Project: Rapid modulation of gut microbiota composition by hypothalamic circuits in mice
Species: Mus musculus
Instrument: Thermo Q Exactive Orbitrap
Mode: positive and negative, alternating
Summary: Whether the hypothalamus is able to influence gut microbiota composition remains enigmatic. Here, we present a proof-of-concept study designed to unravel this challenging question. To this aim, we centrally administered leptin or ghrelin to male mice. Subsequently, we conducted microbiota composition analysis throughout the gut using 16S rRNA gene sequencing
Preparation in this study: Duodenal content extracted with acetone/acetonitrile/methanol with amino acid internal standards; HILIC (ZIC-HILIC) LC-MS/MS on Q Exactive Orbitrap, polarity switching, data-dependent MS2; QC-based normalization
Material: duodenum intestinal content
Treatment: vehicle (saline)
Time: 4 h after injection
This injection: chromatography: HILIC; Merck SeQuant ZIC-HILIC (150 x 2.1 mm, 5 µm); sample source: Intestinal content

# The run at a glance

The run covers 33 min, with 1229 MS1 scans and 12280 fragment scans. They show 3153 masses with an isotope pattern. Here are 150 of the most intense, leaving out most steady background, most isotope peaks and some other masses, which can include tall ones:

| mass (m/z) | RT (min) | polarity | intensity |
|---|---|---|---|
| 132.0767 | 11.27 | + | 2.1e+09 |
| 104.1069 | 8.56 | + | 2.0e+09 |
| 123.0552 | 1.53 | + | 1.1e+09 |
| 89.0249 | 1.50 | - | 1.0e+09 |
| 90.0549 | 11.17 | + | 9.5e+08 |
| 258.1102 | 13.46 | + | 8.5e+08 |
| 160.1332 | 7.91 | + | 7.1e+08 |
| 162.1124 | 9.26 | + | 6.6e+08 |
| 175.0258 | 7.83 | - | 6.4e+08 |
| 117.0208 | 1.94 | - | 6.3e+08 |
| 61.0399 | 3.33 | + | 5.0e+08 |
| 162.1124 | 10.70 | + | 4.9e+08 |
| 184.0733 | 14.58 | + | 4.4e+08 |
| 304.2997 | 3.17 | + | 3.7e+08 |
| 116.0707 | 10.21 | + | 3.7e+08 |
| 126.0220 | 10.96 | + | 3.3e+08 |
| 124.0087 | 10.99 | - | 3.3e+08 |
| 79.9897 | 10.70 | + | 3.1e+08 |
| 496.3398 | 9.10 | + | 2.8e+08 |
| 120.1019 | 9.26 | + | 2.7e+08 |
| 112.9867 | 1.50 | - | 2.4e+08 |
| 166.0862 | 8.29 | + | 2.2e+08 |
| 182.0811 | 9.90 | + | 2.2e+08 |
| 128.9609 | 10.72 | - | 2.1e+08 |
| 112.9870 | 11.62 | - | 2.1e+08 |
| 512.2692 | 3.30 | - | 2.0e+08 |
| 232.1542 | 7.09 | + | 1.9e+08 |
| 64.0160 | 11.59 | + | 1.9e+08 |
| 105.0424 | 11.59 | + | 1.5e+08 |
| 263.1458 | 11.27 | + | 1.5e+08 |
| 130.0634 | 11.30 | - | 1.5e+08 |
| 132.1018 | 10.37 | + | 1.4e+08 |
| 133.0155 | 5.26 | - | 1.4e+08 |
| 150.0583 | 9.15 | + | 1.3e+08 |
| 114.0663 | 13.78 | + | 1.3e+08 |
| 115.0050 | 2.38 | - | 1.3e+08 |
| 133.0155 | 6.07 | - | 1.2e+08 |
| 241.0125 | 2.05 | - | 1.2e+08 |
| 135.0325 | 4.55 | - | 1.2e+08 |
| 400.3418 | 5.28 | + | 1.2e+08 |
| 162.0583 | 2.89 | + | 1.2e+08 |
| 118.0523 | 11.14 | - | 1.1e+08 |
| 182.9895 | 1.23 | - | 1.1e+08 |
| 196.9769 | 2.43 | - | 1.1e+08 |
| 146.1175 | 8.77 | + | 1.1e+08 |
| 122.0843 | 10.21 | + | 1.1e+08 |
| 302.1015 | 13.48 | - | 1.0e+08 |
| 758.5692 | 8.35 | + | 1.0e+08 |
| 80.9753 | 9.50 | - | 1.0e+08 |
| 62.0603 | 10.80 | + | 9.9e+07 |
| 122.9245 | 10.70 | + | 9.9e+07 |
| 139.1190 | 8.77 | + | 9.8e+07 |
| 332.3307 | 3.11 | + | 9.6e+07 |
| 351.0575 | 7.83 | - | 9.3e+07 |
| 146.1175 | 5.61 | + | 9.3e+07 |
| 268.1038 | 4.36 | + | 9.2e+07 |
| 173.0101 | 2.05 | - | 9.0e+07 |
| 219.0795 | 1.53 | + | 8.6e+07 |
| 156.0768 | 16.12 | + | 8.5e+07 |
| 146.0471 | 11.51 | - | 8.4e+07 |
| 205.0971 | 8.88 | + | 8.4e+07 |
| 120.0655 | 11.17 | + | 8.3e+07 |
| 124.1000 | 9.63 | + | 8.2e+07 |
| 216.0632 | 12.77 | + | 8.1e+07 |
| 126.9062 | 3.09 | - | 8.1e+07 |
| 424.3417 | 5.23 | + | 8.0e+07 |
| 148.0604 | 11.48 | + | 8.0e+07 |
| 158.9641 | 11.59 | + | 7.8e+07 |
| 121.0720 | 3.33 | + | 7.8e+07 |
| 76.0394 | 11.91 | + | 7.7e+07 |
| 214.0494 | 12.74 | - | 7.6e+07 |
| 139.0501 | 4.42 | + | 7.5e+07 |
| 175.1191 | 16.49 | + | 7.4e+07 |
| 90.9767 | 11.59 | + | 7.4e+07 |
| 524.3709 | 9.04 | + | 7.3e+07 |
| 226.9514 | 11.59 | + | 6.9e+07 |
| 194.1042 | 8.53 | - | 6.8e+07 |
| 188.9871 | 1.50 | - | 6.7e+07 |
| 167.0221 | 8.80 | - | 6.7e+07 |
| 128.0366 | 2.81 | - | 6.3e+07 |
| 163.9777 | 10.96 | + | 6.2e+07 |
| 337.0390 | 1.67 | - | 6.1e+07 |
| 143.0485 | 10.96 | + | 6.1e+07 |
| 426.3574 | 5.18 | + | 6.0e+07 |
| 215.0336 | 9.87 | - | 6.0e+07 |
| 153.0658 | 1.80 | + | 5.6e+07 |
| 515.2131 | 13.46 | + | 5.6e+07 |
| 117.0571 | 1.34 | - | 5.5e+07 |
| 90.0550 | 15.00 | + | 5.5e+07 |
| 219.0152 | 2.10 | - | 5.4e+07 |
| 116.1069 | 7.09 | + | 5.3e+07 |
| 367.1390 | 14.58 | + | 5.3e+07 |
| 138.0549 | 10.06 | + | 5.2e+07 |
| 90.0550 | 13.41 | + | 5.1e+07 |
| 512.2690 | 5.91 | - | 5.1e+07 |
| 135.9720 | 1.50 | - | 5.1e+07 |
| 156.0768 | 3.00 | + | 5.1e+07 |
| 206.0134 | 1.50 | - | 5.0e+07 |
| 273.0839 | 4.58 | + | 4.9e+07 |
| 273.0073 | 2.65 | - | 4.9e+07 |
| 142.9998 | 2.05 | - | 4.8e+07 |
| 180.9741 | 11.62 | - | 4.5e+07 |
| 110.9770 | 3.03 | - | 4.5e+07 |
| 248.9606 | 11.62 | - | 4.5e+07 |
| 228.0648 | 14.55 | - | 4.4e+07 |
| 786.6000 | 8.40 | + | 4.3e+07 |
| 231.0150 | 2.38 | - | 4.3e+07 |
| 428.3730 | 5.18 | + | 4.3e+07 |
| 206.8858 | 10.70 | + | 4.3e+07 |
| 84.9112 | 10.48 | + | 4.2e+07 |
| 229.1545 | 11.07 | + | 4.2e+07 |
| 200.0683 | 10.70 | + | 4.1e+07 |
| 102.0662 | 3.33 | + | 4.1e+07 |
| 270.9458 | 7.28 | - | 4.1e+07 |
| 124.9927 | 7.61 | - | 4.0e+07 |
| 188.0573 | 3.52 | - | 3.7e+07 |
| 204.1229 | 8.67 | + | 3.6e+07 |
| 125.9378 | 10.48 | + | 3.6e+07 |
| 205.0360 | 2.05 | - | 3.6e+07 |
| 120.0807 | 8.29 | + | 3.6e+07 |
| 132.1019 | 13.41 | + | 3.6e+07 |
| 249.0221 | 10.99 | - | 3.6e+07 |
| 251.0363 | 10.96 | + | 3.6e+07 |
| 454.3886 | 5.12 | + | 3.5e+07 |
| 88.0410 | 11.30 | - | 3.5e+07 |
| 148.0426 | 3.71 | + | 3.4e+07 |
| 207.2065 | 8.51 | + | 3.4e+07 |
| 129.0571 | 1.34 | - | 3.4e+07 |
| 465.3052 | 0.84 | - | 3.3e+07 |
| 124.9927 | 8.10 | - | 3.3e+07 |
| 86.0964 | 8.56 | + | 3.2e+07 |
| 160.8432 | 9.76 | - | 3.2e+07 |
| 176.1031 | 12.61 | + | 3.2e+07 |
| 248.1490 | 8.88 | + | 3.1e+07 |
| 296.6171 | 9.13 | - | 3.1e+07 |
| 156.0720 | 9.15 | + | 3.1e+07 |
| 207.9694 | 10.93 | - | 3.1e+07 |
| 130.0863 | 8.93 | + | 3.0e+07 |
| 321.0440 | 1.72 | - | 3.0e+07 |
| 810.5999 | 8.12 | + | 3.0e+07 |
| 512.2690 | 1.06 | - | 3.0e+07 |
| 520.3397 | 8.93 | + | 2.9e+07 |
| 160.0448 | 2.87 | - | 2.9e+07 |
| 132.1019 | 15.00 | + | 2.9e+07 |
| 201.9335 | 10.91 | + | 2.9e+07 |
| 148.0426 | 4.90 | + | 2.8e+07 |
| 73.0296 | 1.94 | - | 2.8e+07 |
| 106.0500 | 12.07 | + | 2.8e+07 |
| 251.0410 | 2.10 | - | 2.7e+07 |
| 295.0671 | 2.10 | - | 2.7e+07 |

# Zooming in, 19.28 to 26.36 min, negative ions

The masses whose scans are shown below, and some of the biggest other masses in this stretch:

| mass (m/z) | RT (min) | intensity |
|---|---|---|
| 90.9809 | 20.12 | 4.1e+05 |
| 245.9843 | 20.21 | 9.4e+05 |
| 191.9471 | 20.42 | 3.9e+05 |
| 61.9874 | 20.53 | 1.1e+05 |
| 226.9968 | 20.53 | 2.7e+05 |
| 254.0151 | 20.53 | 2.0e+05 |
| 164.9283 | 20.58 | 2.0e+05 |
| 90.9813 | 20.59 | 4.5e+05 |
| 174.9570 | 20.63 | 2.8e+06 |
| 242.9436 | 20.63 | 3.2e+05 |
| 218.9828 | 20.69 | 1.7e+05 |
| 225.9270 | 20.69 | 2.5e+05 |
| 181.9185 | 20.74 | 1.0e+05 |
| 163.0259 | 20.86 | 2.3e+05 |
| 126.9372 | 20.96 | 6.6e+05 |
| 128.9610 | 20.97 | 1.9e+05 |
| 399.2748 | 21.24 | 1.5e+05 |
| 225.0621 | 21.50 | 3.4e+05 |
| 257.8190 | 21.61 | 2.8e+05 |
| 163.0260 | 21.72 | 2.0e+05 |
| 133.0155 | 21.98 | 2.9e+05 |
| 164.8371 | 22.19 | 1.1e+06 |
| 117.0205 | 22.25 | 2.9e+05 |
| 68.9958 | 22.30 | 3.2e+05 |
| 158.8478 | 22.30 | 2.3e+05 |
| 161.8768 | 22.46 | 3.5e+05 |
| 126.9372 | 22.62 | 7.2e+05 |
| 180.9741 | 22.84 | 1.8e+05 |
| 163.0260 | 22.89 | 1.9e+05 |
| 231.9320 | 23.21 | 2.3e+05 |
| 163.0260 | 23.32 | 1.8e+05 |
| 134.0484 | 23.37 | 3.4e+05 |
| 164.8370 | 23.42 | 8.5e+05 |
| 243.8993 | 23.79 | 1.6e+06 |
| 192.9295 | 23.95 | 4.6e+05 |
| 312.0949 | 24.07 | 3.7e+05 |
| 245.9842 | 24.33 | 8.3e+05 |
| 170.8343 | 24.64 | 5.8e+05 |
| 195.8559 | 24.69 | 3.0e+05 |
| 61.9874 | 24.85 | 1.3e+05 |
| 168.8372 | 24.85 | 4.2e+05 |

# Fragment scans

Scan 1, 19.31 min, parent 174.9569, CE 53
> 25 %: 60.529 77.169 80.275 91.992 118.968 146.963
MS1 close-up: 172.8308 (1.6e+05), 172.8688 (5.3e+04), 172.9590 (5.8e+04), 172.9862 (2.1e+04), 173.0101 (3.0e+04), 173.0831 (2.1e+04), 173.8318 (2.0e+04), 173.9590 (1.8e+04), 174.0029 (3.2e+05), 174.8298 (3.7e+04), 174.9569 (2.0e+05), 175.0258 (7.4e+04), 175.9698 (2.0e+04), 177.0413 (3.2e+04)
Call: Tentative composition C2H5ClO5P-. Much of the strong signal is not assigned to this ion.

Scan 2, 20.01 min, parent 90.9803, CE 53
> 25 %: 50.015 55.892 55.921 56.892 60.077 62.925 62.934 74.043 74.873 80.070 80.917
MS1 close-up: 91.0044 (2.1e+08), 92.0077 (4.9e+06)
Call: Reads as inorganic or metal-containing ion. Confidence 0.65. The spectrum may be mixed.

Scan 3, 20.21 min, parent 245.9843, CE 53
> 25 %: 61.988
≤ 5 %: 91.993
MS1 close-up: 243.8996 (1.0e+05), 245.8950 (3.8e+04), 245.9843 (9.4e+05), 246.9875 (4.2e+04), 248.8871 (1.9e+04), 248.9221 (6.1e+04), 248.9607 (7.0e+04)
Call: Ranked ion formulas (unconfirmed): C4H9NO7PS-, score 0.44.

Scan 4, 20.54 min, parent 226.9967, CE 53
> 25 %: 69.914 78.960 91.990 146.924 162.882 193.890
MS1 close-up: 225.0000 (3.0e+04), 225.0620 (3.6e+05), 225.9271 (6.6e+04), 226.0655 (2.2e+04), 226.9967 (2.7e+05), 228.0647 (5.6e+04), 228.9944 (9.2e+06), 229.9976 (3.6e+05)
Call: Reads as inorganic or metal-containing ion. Confidence 0.65.

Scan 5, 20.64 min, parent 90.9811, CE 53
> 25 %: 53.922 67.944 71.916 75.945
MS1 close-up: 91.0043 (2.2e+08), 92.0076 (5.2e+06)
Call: Reads as inorganic or metal-containing ion. Confidence 0.65. The spectrum may be mixed.

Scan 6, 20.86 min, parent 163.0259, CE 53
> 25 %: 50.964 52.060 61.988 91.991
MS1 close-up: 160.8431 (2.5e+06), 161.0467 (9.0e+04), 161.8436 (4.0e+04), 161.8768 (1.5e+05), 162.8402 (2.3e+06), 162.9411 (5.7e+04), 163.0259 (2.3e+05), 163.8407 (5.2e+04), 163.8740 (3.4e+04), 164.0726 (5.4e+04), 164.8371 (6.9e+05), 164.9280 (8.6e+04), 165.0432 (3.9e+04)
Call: Tentative composition C6H3N4O2-. The spectrum may be mixed.

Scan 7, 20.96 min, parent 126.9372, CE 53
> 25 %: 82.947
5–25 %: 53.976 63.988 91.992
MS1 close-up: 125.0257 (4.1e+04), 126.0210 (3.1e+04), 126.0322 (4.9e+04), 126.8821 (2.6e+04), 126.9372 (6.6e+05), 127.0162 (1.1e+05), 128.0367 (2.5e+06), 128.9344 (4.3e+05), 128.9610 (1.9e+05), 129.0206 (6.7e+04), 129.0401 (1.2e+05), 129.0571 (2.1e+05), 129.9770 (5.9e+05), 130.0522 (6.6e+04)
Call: Reads as inorganic or metal-containing ion. Confidence 0.65.

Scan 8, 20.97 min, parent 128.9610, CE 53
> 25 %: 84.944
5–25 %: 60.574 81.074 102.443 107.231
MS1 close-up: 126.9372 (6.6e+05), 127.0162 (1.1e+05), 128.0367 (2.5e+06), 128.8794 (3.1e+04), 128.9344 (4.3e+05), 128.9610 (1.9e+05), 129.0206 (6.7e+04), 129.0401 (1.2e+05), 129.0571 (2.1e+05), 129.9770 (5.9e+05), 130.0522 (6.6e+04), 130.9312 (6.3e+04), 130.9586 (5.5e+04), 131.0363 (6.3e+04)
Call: Reads as inorganic or metal-containing ion. A better scan would help confirm this. Confidence 0.78. The spectrum may be mixed.

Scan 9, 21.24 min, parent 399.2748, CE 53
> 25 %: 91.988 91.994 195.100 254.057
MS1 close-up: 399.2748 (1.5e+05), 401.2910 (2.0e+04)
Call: Tentative composition C22H39O6-. Much of the strong signal is not assigned to this ion.

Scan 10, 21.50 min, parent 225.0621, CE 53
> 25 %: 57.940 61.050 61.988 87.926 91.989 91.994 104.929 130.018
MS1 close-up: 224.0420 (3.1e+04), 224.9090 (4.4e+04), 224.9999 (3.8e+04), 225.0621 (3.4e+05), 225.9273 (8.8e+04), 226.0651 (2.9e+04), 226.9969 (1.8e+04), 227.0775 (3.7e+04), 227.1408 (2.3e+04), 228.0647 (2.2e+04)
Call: Tentative composition C8H9N4O4-. Another ion of the same compound would help confirm this. Much of the strong signal is not assigned to this ion.

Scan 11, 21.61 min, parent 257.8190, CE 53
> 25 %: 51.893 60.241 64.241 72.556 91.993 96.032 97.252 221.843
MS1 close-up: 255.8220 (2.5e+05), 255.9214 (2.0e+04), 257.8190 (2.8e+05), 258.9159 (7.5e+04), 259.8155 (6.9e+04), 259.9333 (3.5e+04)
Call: Reads as inorganic or metal-containing ion. A better scan would help confirm this. Confidence 0.78.

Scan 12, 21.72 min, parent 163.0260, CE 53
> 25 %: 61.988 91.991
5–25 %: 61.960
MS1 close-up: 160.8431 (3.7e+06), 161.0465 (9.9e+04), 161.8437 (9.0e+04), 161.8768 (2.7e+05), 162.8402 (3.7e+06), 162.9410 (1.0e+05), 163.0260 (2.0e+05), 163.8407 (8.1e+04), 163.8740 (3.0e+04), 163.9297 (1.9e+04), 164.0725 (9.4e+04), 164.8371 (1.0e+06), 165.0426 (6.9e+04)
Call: Tentative composition C6H3N4O2-. The spectrum may be mixed.

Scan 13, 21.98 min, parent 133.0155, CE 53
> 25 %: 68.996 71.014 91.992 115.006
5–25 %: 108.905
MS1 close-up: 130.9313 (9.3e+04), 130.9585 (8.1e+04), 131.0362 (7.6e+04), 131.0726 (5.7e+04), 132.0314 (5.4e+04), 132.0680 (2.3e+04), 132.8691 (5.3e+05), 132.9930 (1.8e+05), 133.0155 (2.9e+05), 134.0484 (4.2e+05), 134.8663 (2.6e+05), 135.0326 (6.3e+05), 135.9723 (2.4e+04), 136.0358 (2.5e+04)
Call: Losses from the precursor: H2O to 115.006. By mass alone: 71.014 C3H3O2-. The spectrum may be mixed.

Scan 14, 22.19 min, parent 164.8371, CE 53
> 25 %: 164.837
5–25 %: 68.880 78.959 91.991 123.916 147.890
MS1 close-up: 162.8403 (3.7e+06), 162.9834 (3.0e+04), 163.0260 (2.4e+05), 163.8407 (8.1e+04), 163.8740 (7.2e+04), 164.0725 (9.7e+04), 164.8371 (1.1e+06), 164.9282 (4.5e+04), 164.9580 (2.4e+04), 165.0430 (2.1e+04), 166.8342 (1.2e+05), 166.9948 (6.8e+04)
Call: Reads as inorganic or metal-containing ion. Confidence 0.65.

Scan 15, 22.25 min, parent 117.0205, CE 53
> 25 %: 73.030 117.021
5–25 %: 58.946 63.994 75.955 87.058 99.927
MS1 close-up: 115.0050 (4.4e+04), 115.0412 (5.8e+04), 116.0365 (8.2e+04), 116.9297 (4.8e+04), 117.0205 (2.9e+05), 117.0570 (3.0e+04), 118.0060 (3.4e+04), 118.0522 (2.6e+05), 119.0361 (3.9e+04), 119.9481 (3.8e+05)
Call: Losses from the precursor: CO2 to 73.030. By mass alone: 73.030 C3H5O2-.

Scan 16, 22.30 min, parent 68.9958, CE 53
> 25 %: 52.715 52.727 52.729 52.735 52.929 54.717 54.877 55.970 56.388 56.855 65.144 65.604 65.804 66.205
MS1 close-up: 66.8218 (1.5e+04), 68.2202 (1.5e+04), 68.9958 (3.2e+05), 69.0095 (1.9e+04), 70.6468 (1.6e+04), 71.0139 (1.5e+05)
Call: Reads as inorganic or metal-containing ion. Confidence 0.65.

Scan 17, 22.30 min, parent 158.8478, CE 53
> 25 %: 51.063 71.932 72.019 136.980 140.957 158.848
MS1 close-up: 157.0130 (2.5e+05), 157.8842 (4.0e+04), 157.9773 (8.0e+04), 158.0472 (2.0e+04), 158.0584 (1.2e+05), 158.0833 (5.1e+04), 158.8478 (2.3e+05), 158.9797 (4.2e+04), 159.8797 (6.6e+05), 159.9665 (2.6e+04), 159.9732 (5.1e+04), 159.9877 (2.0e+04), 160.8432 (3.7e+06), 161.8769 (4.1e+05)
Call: Reads as inorganic or metal-containing ion. Confidence 0.65.

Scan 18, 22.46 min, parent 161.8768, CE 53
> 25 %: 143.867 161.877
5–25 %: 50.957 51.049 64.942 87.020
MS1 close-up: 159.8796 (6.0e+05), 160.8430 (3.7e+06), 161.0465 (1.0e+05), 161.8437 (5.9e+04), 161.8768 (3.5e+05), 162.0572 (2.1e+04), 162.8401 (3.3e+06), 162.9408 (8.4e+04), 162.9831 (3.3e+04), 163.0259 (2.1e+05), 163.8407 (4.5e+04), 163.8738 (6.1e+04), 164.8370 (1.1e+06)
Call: Reads as inorganic or metal-containing ion. Confidence 0.65.

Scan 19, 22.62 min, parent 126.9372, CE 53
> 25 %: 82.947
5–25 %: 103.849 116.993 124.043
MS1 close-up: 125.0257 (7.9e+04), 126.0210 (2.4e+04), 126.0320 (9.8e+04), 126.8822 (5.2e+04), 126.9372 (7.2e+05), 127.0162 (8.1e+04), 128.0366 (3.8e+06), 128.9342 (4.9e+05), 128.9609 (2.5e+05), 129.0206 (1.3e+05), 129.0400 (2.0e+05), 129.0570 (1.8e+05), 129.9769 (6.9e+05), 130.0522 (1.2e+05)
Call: Reads as inorganic or metal-containing ion. Confidence 0.65.

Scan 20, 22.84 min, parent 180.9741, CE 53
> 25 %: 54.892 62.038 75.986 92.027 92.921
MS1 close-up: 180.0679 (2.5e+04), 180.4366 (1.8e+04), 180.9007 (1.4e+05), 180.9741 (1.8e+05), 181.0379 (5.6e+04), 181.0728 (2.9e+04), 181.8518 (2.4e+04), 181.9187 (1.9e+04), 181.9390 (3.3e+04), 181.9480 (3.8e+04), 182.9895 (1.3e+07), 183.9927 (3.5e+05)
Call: Reads as inorganic or metal-containing ion. Confidence 0.65. The spectrum may be mixed.

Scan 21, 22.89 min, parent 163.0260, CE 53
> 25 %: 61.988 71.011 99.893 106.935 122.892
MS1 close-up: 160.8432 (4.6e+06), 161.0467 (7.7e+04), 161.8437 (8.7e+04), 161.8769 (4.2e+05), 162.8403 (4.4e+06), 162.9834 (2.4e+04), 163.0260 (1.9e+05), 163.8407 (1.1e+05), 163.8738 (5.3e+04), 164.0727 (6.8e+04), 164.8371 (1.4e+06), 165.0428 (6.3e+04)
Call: Tentative composition C6H3N4O2-. The spectrum may be mixed.

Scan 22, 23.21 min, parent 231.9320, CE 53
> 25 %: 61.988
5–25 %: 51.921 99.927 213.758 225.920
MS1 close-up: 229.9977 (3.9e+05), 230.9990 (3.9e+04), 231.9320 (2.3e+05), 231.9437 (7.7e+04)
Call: Reads as inorganic or metal-containing ion. Confidence 0.65.

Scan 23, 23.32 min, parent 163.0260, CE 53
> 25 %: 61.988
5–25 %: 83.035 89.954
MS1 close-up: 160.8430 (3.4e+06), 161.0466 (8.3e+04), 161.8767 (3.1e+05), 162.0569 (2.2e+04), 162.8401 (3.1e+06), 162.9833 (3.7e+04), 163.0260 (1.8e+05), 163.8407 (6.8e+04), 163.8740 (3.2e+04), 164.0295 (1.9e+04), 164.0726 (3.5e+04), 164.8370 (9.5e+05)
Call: Tentative composition C6H3N4O2-. The spectrum may be mixed.

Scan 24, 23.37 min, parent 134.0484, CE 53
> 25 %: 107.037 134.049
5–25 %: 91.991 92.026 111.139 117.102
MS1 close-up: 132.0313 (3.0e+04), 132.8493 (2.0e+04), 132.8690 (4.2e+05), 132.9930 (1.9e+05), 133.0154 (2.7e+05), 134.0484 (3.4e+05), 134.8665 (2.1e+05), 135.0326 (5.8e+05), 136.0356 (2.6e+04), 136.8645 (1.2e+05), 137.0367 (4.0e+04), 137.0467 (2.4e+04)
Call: Losses from the precursor: HCN to 107.037. By mass alone: 92.026 C4H2N3-.

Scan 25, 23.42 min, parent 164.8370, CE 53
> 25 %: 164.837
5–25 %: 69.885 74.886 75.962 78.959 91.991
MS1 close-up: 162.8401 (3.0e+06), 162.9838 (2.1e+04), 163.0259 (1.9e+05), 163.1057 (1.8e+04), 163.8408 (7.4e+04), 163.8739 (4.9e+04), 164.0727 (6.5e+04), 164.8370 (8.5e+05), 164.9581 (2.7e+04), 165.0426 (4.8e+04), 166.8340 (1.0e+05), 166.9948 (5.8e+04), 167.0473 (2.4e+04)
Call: Reads as inorganic or metal-containing ion. Confidence 0.65.

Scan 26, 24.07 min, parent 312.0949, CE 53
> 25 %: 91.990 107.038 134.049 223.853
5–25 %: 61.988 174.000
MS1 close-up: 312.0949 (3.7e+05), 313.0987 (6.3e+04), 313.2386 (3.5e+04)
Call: Tentative composition C11H14N5O6-. Confidence 0.87.
Fragment ions:
134.049 C7H6N2O-•
107.038 C6H5NO-•

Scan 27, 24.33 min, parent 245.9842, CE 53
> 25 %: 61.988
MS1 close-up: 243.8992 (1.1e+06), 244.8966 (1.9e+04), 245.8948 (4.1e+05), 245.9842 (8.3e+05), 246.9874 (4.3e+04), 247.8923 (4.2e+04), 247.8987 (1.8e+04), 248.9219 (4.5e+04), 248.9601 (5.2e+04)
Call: Ranked ion formulas (unconfirmed): C4H9NO7PS-, score 0.34.

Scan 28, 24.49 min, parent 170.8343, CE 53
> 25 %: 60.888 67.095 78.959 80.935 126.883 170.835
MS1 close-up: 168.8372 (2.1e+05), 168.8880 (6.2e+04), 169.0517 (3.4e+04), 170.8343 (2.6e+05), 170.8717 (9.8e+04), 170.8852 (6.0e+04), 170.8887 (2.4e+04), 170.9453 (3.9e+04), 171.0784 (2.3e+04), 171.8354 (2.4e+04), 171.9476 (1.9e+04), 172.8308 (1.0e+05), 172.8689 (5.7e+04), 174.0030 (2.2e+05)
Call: Reads as inorganic or metal-containing ion. Confidence 0.65.

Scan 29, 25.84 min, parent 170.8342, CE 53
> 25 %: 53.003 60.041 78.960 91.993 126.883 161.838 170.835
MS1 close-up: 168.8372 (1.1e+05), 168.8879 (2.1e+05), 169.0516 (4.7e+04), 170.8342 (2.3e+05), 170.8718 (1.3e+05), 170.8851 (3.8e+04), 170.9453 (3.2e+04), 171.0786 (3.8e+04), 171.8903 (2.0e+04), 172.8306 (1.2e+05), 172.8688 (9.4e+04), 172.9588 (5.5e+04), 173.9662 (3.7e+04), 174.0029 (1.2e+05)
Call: Reads as inorganic or metal-containing ion. A better scan would help confirm this. Confidence 0.78. The spectrum may be mixed.

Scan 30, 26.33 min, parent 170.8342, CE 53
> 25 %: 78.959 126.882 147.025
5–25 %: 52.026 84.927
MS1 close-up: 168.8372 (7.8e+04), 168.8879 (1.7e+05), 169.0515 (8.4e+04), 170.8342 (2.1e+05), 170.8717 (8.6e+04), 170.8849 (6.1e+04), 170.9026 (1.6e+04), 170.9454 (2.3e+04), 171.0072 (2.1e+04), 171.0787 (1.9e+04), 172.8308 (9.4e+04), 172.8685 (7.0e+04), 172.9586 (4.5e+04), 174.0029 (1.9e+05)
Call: Reads as inorganic or metal-containing ion. Confidence 0.65. The spectrum may be mixed.

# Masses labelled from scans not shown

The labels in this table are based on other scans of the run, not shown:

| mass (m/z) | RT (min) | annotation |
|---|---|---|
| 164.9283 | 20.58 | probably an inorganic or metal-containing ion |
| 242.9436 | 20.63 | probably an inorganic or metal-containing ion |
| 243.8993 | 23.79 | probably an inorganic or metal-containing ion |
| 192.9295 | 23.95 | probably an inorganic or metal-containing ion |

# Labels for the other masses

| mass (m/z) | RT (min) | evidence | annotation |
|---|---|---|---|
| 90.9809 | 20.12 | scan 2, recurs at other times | probably an inorganic or metal-containing ion (perhaps background, or a peak's tail) |
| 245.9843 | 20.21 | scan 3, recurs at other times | unassigned (perhaps background, or a peak's tail) |
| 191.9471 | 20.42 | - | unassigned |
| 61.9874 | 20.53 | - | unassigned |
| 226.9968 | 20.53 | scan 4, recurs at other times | probably an inorganic or metal-containing ion (perhaps background, or a peak's tail) |
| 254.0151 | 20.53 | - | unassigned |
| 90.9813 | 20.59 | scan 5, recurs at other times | probably an inorganic or metal-containing ion (perhaps background, or a peak's tail) |
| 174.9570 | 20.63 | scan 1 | tentatively C2H5ClO5P- (the spectrum may be mixed) |
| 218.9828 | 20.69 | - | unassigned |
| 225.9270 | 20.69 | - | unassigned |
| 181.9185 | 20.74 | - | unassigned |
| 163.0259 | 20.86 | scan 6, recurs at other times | tentatively C6H3N4O2- (the spectrum may be mixed) (perhaps background, or a peak's tail) |
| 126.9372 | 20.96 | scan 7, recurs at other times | probably an inorganic or metal-containing ion (perhaps background, or a peak's tail) |
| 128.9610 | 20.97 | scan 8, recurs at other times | probably an inorganic or metal-containing ion (perhaps background, or a peak's tail) |
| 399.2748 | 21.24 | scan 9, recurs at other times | tentatively C22H39O6- (the spectrum may be mixed) (perhaps background, or a peak's tail) |
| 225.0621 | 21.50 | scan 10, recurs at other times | tentatively C8H9N4O4- (the spectrum may be mixed) (perhaps background, or a peak's tail) |
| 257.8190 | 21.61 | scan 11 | probably an inorganic or metal-containing ion |
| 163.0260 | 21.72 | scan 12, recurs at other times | tentatively C6H3N4O2- (the spectrum may be mixed) (perhaps background, or a peak's tail) |
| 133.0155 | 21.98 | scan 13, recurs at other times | unassigned (perhaps background, or a peak's tail) |
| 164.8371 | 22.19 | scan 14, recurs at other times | probably an inorganic or metal-containing ion (perhaps background, or a peak's tail) |
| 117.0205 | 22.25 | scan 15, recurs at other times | unassigned (perhaps background, or a peak's tail) |
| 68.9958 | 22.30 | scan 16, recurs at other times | probably an inorganic or metal-containing ion (perhaps background, or a peak's tail) |
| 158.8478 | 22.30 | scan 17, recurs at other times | probably an inorganic or metal-containing ion (perhaps background, or a peak's tail) |
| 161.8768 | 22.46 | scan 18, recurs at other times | probably an inorganic or metal-containing ion (perhaps background, or a peak's tail) |
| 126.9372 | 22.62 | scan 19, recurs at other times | probably an inorganic or metal-containing ion (perhaps background, or a peak's tail) |
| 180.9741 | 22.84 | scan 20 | probably an inorganic or metal-containing ion |
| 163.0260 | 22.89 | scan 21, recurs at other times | tentatively C6H3N4O2- (the spectrum may be mixed) (perhaps background, or a peak's tail) |
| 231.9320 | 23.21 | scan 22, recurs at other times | probably an inorganic or metal-containing ion (perhaps background, or a peak's tail) |
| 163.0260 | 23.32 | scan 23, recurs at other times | tentatively C6H3N4O2- (the spectrum may be mixed) (perhaps background, or a peak's tail) |
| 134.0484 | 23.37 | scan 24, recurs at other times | unassigned (perhaps background, or a peak's tail) |
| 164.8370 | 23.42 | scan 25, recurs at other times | probably an inorganic or metal-containing ion (perhaps background, or a peak's tail) |
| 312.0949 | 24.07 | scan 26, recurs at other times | tentatively C11H14N5O6- (perhaps background, or a peak's tail) |
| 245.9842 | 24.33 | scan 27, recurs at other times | unassigned (perhaps background, or a peak's tail) |
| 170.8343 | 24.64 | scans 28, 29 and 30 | probably an inorganic or metal-containing ion |
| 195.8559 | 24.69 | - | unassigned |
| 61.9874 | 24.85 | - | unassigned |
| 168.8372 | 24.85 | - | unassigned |